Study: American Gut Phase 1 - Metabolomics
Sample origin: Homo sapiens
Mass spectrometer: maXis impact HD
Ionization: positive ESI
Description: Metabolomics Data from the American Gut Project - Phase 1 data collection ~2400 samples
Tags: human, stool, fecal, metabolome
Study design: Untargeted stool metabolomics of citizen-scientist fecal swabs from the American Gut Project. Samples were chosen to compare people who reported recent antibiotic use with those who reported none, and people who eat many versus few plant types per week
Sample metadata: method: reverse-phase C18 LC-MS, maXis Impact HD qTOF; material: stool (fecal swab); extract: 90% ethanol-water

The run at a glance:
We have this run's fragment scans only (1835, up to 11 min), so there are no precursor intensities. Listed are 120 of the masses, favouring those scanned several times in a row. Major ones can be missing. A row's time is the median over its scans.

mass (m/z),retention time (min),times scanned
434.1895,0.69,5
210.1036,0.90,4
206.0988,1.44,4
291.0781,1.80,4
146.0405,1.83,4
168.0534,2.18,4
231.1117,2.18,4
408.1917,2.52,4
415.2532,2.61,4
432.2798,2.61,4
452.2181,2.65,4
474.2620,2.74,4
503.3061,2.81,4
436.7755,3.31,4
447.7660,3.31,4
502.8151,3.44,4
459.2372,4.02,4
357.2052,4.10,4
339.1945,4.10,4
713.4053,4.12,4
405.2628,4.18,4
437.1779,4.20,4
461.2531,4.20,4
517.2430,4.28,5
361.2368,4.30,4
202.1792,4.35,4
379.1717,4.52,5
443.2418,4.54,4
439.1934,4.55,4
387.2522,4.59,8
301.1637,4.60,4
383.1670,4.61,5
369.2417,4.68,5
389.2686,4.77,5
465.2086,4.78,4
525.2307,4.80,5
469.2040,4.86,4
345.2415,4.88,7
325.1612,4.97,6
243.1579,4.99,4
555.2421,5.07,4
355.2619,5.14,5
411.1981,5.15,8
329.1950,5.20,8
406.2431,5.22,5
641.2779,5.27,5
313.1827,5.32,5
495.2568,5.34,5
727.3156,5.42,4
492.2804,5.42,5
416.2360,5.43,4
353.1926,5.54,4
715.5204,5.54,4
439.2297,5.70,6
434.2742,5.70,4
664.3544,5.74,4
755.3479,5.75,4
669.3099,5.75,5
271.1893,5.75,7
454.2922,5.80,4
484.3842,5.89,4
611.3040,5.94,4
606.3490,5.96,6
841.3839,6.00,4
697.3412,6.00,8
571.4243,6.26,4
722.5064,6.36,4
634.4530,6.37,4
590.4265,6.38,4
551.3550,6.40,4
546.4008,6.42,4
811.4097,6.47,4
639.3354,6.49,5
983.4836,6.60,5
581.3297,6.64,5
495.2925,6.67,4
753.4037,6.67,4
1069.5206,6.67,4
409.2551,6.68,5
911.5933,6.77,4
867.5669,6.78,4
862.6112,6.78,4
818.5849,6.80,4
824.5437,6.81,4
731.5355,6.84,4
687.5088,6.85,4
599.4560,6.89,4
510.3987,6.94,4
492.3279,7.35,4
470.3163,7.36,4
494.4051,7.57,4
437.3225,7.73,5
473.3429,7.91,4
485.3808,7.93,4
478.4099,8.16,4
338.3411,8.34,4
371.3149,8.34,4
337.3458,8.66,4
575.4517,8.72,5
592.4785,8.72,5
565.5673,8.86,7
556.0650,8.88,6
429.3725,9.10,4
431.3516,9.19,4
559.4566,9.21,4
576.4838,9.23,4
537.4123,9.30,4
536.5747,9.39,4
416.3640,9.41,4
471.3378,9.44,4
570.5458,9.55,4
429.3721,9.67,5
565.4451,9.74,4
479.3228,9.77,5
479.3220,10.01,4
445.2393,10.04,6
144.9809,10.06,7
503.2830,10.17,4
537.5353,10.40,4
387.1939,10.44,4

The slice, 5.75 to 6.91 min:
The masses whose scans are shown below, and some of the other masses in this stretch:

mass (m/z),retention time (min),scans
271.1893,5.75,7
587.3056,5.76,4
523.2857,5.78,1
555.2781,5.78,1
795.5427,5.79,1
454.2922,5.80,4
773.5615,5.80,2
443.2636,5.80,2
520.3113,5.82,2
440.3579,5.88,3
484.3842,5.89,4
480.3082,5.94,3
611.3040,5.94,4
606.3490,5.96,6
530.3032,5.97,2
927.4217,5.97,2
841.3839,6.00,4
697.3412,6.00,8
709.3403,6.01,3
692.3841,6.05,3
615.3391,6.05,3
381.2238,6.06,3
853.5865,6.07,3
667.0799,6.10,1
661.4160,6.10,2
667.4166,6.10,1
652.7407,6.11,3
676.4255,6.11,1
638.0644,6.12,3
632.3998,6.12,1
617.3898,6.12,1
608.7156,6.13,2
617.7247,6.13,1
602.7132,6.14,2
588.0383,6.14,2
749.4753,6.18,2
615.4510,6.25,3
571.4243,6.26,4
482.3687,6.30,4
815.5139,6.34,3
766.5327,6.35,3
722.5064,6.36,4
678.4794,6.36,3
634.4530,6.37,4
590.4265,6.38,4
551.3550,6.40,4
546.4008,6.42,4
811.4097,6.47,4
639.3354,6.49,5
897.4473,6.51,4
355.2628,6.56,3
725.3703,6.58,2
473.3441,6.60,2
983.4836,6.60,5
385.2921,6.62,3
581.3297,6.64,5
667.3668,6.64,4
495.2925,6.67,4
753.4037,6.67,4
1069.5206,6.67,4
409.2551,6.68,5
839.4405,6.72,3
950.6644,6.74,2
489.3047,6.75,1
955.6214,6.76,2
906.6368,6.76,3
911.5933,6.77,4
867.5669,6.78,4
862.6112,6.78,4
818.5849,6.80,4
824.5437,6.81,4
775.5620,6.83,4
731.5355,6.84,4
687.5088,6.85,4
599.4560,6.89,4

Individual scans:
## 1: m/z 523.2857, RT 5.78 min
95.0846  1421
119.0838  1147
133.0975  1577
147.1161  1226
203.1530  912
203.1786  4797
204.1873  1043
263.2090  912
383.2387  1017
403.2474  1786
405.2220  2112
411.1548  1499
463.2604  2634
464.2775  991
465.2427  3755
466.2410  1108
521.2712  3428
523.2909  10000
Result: By mass alone: 147.1161 C11H15+, 95.0846 C7H11+.

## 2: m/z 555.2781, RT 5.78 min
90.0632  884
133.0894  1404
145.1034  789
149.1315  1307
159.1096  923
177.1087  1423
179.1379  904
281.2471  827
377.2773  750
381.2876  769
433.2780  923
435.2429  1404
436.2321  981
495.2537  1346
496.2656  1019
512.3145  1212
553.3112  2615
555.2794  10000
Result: Losses from the precursor: C2H4O2 to 495.2537. By mass alone: 149.1315 C11H17+.

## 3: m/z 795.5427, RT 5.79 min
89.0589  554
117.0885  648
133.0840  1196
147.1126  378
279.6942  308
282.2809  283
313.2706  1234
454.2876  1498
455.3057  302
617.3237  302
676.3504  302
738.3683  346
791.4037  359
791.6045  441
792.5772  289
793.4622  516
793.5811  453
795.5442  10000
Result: Ion formula probably C39H80NaO14+. This ion alone may not settle the call.

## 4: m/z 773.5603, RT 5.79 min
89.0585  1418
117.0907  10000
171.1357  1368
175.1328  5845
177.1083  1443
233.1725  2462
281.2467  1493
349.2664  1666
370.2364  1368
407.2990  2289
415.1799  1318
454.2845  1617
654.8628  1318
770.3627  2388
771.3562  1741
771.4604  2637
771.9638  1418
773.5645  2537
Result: Ion formula probably C39H81O14+. This scan alone may not settle the call.

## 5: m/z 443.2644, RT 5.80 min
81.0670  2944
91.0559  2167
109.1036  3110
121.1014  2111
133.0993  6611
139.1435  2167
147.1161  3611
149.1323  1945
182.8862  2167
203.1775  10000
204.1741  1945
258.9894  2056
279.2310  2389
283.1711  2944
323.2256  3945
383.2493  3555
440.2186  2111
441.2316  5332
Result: Ion formula probably C23H39O8+. Much of the strong signal is not assigned to this ion.

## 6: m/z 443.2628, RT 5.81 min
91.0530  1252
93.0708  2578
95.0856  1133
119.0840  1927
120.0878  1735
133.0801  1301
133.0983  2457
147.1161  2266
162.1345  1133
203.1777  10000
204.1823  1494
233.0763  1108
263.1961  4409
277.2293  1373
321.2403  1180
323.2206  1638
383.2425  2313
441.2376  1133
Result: Ion formula probably C23H39O8+.

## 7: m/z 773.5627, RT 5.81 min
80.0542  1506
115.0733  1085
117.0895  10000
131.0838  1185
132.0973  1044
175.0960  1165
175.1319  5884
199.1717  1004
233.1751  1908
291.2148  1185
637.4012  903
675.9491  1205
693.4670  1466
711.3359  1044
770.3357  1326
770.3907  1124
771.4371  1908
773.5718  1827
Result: Ion formula probably C39H81O14+. This scan alone may not settle the call.

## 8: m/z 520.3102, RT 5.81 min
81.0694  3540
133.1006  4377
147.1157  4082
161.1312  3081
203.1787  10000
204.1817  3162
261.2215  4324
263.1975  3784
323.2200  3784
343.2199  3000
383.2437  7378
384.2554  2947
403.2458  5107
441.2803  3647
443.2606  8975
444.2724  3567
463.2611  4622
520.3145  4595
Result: Ion formula C25H46NO10+; adduct and structure open. This scan alone may not settle the call. Estimated probability 0.94.
Annotated peaks:
m/z 520.3145 C25H46NO10+ precursor
m/z 444.2724 C23H40O8+•
m/z 443.2606 C23H39O8+ loss of C2H7NO2
m/z 403.2458 C24H35O5+
m/z 383.2437 C21H35O6+
m/z 323.2200 C19H31O4+
m/z 261.2215 C18H29O+
m/z 203.1787 C15H23+
m/z 161.1312 C12H17+
m/z 147.1157 C11H15+
m/z 133.1006 C10H13+
m/z 81.0694 C6H9+

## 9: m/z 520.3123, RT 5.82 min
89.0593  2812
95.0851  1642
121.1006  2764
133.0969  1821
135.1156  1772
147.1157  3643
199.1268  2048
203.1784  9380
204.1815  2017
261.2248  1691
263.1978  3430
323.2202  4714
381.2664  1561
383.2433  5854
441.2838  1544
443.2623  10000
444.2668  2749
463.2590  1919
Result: By mass alone: 147.1157 C11H15+, 133.0969 C5H13N2O2+, 121.1006 C9H13+, 95.0851 C7H11+, 89.0593 C4H9O2+. Often a marker: 89.0593 (polyethylene glycol unit); isomers are possible.

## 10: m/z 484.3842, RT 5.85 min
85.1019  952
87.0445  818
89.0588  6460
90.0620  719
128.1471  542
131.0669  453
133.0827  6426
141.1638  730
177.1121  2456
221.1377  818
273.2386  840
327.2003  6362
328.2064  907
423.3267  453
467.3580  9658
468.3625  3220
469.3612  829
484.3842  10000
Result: [M+NH4]+ of C24H50O8; a weak lead is CCCCCCCCCCOCCOCCOCCOCCOCCOCCOCCO or something close to it. Estimated probability 0.56. Likely class: Organooxygen compounds.
Annotated peaks:
m/z 484.3842 C24H54NO8+ precursor
m/z 467.3580 C24H51O8+ loss of NH3
m/z 327.2003 C14H31O8+
m/z 221.1377 C10H21O5+
m/z 141.1638 C10H21+
m/z 89.0588 C4H9O2+
m/z 87.0445 C4H7O2+
m/z 85.1019 C6H13+

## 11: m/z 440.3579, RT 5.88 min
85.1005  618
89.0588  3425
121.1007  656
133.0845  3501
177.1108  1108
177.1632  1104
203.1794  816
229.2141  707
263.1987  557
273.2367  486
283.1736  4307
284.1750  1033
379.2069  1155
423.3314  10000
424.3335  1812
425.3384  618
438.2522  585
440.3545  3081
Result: [M+NH4]+ of C22H46O7; a weak lead is CCCCCCCCCCOCCOCCOCCOCCOCCOCCO or something close to it. Estimated probability 0.61.
Annotated peaks:
m/z 440.3545 C22H50NO7+ precursor
m/z 423.3314 C22H47O7+ loss of NH3
m/z 283.1736 C12H27O7+
m/z 203.1794 C15H23+
m/z 177.1632 C13H21+
m/z 121.1007 C9H13+
m/z 89.0588 C4H9O2+
m/z 85.1005 C6H13+

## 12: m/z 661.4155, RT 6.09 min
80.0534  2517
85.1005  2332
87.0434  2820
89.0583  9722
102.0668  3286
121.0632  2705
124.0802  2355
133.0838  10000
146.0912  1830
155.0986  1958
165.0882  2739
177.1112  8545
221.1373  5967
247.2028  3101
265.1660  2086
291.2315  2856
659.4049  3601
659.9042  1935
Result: By mass alone: 146.0912 C5H12N3O2+, 87.0434 C4H7O2+, 85.1005 C6H13+.

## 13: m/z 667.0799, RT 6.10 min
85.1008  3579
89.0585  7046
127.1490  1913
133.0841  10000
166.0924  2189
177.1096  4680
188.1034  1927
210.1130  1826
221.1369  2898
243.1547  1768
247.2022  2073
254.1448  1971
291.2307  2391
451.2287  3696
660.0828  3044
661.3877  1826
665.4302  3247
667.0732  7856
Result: By mass alone: 85.1008 C6H13+.

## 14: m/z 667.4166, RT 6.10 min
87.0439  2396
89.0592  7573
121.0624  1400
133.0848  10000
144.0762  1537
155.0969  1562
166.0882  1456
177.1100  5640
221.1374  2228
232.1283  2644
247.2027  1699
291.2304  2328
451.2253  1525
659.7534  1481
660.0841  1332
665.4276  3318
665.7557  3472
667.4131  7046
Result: By mass alone: 144.0762 C5H10N3O2+, 89.0592 C4H9O2+, 87.0439 C4H7O2+. Often a marker: 89.0592 (polyethylene glycol unit); isomers are possible.

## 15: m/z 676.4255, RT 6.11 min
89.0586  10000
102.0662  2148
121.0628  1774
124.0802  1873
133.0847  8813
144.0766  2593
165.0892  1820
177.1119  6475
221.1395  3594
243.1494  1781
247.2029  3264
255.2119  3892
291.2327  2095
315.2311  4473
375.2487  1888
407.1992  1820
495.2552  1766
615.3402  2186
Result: Ion formula probably C34H62NO12+. This scan alone may not settle the call. Estimated probability 0.79.
Annotated peaks:
m/z 315.2311 C21H31O2+
m/z 291.2327 C19H31O2+
m/z 221.1395 C13H19NO2+•
m/z 133.0847 C6H13O3+
m/z 89.0586 C4H9O2+

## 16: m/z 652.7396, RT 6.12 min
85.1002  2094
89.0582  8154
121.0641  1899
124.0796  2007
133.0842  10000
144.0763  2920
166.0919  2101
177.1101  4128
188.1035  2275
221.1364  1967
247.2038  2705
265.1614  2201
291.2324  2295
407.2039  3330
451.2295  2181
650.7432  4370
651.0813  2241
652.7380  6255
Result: By mass alone: 144.0763 C5H10N3O2+, 85.1002 C6H13+.

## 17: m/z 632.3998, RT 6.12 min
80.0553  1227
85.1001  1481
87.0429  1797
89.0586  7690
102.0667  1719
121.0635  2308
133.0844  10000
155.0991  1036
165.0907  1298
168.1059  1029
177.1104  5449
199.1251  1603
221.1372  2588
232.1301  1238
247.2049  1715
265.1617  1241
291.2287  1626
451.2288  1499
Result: Ion formula probably C32H58NO11+. This scan alone may not settle the call.

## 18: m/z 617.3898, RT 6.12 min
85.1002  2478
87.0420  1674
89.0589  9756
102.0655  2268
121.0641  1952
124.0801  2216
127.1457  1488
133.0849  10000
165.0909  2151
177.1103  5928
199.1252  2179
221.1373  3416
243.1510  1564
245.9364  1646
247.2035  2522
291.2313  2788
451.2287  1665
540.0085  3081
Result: By mass alone: 102.0655 C3H8N3O+, 89.0589 C4H9O2+, 85.1002 C6H13+. Often a marker: 89.0589 (polyethylene glycol unit); isomers are possible.

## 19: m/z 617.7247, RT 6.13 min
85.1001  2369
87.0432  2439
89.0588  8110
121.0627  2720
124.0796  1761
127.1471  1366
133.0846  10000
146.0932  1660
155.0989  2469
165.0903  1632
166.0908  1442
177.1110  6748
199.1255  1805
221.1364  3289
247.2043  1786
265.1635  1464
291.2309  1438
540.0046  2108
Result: By mass alone: 127.1471 C9H19+, 89.0588 C4H9O2+, 87.0432 C4H7O2+, 85.1001 C6H13+. Often a marker: 89.0588 (polyethylene glycol unit); isomers are possible.

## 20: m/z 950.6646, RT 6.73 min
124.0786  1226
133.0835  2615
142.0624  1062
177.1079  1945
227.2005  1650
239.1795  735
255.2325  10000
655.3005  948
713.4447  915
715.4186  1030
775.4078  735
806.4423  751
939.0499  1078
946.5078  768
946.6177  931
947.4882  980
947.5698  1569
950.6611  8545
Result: [M+NH4]+ of C46H92O18; a weak lead is CCCCCCCCCCCCCC(=O)OCCOCCOCCOCCOCCOCCOCCOCCOCCOCCOCCOCCOCCOCCOCCOCCO or something close to it. Estimated probability 0.69. Likely class: Fatty Acyls. This scan alone may not settle the call.
Annotated peaks:
m/z 950.6611 C46H96NO18+ precursor
m/z 255.2325 C16H31O2+
m/z 239.1795 C18H23+
m/z 227.2005 C14H27O2+

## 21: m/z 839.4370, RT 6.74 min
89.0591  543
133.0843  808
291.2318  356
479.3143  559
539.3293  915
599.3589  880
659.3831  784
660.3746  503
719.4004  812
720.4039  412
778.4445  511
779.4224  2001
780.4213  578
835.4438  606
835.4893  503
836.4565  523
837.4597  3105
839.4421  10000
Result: Ion formula probably C41H68NaO16+. This scan alone may not settle the call.

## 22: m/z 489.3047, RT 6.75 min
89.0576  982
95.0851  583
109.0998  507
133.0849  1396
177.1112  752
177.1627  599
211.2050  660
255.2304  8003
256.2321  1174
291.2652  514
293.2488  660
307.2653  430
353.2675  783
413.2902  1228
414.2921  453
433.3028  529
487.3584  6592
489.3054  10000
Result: Ion formula probably C25H45O9+. This spectrum alone may not be enough to confirm it. Estimated probability 0.70.
Annotated peaks:
m/z 489.3054 C25H45O9+ precursor
m/z 413.2902 C23H41O6+ loss of C2H4O3
m/z 353.2675 C21H37O4+
m/z 255.2304 C16H31O2+
m/z 211.2050 C14H27O+
m/z 177.1627 C13H21+
m/z 133.0849 C6H13O3+
m/z 95.0851 C7H11+

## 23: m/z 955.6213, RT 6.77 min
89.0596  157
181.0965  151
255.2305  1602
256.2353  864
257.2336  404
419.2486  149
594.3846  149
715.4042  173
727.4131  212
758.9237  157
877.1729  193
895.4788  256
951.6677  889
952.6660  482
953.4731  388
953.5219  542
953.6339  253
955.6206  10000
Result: Appears at about the same time as scan 20, and together they fit one molecule, C46H92O18, as [M+NH4]+ there and [M+Na]+ here. The ion is then C46H92NaO18+.

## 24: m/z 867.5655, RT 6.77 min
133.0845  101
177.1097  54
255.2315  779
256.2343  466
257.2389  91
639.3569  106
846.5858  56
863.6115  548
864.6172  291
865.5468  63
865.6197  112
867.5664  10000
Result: Ion formula probably C42H84NaO16+. This ion alone may not settle the call.

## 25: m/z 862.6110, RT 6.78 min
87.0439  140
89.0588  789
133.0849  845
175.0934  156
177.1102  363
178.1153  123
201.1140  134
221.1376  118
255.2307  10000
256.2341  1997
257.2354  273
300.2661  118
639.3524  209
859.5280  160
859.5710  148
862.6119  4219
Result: Likely CCCCCCCCCCCCCC(=O)OCCOCCOCCOCCOCCOCCOCCOCCOCCOCCOCCOCCOCCOCCO or a close isomer (C42H84O16, [M+NH4]+). Estimated probability 0.77.
Annotated peaks:
m/z 862.6119 C42H88NO16+ precursor
m/z 255.2307 C16H31O2+
m/z 133.0849 C6H13O3+
m/z 89.0588 C4H9O2+

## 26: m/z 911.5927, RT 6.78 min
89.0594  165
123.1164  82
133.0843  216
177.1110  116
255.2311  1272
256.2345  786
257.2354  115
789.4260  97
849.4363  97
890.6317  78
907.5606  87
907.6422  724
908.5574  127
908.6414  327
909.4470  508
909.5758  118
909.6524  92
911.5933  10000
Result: Likely CCCCCCCCCCCCCC(=O)OCCOCCOCCOCCOCCOCCOCCOCCOCCOCCOCCOCCOCCOCCOCCO or a close isomer (C44H88O17, [M+Na]+).

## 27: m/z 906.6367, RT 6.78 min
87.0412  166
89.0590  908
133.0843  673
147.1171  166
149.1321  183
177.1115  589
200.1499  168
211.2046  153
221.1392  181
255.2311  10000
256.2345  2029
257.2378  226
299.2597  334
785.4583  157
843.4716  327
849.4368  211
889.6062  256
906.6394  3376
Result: Appears at about the same time as scan 26, and together they fit one molecule, C44H88O17, as [M+Na]+ there and [M+NH4]+ here. Likely CCCCCCCCCCCCCC(=O)OCCOCCOCCOCCOCCOCCOCCOCCOCCOCCOCCOCCOCCOCCOCCO or a close isomer (C44H88O17, [M+NH4]+). Estimated probability 0.76. Likely class: Fatty Acyls.
Annotated peaks:
m/z 906.6394 C44H92NO17+ precursor
m/z 255.2311 C16H31O2+
m/z 89.0590 C4H9O2+

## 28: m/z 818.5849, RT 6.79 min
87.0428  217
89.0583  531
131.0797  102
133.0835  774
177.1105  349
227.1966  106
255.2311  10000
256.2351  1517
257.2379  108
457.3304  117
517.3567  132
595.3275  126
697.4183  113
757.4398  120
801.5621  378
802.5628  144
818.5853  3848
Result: [M+NH4]+ of C40H80O15; a weak lead is CCCCCCCCCCCCCC(=O)OCCOCCOCCOCCOCCOCCOCCOCCOCCOCCOCCOCCOCCO or something close to it. This scan alone may not settle the call. Estimated probability 0.64.
Annotated peaks:
m/z 818.5853 C40H84NO15+ precursor
m/z 255.2311 C16H31O2+

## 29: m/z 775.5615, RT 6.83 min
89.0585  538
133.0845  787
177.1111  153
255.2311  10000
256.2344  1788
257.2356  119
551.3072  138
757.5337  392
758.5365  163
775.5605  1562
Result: Ion formula probably C39H81O14+. The selected precursor is its M+2 isotope peak. Estimated probability 0.67.

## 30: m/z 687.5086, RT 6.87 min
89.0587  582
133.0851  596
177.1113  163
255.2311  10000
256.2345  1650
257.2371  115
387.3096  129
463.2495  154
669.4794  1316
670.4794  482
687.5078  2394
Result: Ion formula probably C35H73O12+. Estimated probability 0.73. Likely class: Organooxygen compounds. The selected precursor is its M+2 isotope peak.

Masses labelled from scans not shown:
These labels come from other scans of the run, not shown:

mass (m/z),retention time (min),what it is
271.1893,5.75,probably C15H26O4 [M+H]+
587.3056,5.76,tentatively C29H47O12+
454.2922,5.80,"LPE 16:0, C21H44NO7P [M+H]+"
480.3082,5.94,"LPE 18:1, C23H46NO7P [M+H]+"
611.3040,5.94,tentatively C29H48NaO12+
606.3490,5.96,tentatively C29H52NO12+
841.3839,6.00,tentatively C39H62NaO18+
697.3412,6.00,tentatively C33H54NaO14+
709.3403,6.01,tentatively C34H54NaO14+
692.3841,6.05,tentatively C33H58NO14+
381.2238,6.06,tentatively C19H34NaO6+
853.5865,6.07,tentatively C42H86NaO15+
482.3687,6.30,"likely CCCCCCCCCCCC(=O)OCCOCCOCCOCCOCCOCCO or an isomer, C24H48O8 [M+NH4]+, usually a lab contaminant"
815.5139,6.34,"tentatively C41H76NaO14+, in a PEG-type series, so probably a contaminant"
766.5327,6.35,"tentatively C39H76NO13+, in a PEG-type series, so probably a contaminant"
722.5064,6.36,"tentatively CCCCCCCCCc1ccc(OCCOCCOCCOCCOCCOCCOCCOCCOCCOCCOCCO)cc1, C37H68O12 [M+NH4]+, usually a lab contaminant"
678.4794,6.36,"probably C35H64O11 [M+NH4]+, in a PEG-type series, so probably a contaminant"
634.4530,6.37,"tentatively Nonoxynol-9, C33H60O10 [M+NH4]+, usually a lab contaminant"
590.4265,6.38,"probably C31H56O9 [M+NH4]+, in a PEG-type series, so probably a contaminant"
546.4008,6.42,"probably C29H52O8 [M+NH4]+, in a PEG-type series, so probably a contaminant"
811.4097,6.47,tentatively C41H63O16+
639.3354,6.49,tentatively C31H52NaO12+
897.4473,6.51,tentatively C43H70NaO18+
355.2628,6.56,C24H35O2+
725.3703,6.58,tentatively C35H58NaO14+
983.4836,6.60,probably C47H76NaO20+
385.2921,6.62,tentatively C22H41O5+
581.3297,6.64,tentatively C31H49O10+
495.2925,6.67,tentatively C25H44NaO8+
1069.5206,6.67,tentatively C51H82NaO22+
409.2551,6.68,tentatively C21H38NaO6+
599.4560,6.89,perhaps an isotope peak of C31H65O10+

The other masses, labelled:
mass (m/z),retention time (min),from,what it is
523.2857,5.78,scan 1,unassigned
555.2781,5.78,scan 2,unassigned
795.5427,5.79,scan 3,tentatively C39H80NaO14+
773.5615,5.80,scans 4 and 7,tentatively C39H81O14+
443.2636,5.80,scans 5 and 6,tentatively C23H39O8+ (the spectrum may be mixed)
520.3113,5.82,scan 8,probably C25H46NO10+
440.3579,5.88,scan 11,"tentatively CCCCCCCCCCOCCOCCOCCOCCOCCOCCO or an isomer, C22H46O7 [M+NH4]+, usually a lab contaminant"
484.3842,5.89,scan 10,"tentatively CCCCCCCCCCOCCOCCOCCOCCOCCOCCOCCO or an isomer, C24H50O8 [M+NH4]+, usually a lab contaminant"
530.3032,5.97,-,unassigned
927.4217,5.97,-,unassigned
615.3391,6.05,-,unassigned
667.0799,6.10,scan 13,unassigned
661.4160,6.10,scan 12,unassigned
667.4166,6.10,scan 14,unassigned
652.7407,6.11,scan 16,unassigned
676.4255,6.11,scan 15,tentatively C34H62NO12+
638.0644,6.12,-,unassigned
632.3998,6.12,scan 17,tentatively C32H58NO11+
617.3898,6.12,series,"likely a PEG-type polymer or detergent, in a series 44.026 Da apart in neutral mass"
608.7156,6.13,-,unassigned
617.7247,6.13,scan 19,unassigned
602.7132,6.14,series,"likely a PEG-type polymer or detergent, in a series 44.026 Da apart in neutral mass"
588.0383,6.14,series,"likely a PEG-type polymer or detergent, in a series 44.026 Da apart in neutral mass"
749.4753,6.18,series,"likely a PEG-type polymer or detergent, in a series 44.026 Da apart in neutral mass"
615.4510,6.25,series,"likely a PEG-type polymer or detergent, in a series 44.026 Da apart in neutral mass"
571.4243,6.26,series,"likely a PEG-type polymer or detergent, in a series 44.026 Da apart in neutral mass"
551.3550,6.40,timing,"probably [M+Na]+ of the molecule that gives 546.4008 (C29H52O8), in a PEG-type series, so probably a contaminant"
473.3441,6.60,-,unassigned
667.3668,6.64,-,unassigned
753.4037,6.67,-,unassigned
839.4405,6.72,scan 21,tentatively C41H68NaO16+
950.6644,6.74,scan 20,"tentatively CCCCCCCCCCCCCC(=O)OCCOCCOCCOCCOCCOCCOCCOCCOCCOCCOCCOCCOCCOCCOCCOCCO or an isomer, C46H92O18 [M+NH4]+, usually a lab contaminant"
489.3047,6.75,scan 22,tentatively C25H45O9+
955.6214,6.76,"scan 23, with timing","probably [M+Na]+ of the molecule that gives 950.6644 (C46H92O18), usually a lab contaminant"
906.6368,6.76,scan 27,"likely CCCCCCCCCCCCCC(=O)OCCOCCOCCOCCOCCOCCOCCOCCOCCOCCOCCOCCOCCOCCOCCO or an isomer, C44H88O17 [M+NH4]+, usually a lab contaminant"
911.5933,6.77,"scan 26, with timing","probably [M+Na]+ of the molecule that gives 906.6368 (C44H88O17), usually a lab contaminant"
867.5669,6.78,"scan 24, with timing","probably [M+Na]+ of the molecule that gives 862.6112 (C42H84O16), usually a lab contaminant"
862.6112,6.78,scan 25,"likely CCCCCCCCCCCCCC(=O)OCCOCCOCCOCCOCCOCCOCCOCCOCCOCCOCCOCCOCCOCCO or an isomer, C42H84O16 [M+NH4]+, usually a lab contaminant"
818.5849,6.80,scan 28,"tentatively CCCCCCCCCCCCCC(=O)OCCOCCOCCOCCOCCOCCOCCOCCOCCOCCOCCOCCOCCO or an isomer, C40H80O15 [M+NH4]+, usually a lab contaminant"
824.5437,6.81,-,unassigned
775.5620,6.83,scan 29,perhaps an isotope peak of C39H81O14+
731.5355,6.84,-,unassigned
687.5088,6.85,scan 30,perhaps an isotope peak of C35H73O12+

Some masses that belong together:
- At 6.42 min, 2 masses probably come from one molecule, C29H52O8, in a PEG-type series, so probably a contaminant: 546.4008 [M+NH4]+ and 551.3550 [M+Na]+.
- At 6.74 min, 2 masses probably come from one molecule, tentatively CCCCCCCCCCCCCC(=O)OCCOCCOCCOCCOCCOCCOCCOCCOCCOCCOCCOCCOCCOCCOCCOCCO or an isomer (C46H92O18), usually a lab contaminant: 950.6644 [M+NH4]+ and 955.6214 [M+Na]+.
- At 6.76 min, 2 masses probably come from one molecule, likely CCCCCCCCCCCCCC(=O)OCCOCCOCCOCCOCCOCCOCCOCCOCCOCCOCCOCCOCCOCCOCCO or an isomer (C44H88O17), usually a lab contaminant: 906.6368 [M+NH4]+ and 911.5933 [M+Na]+.
- At 6.78 min, 2 masses probably come from one molecule, likely CCCCCCCCCCCCCC(=O)OCCOCCOCCOCCOCCOCCOCCOCCOCCOCCOCCOCCOCCOCCO or an isomer (C42H84O16), usually a lab contaminant: 862.6112 [M+NH4]+ and 867.5669 [M+Na]+.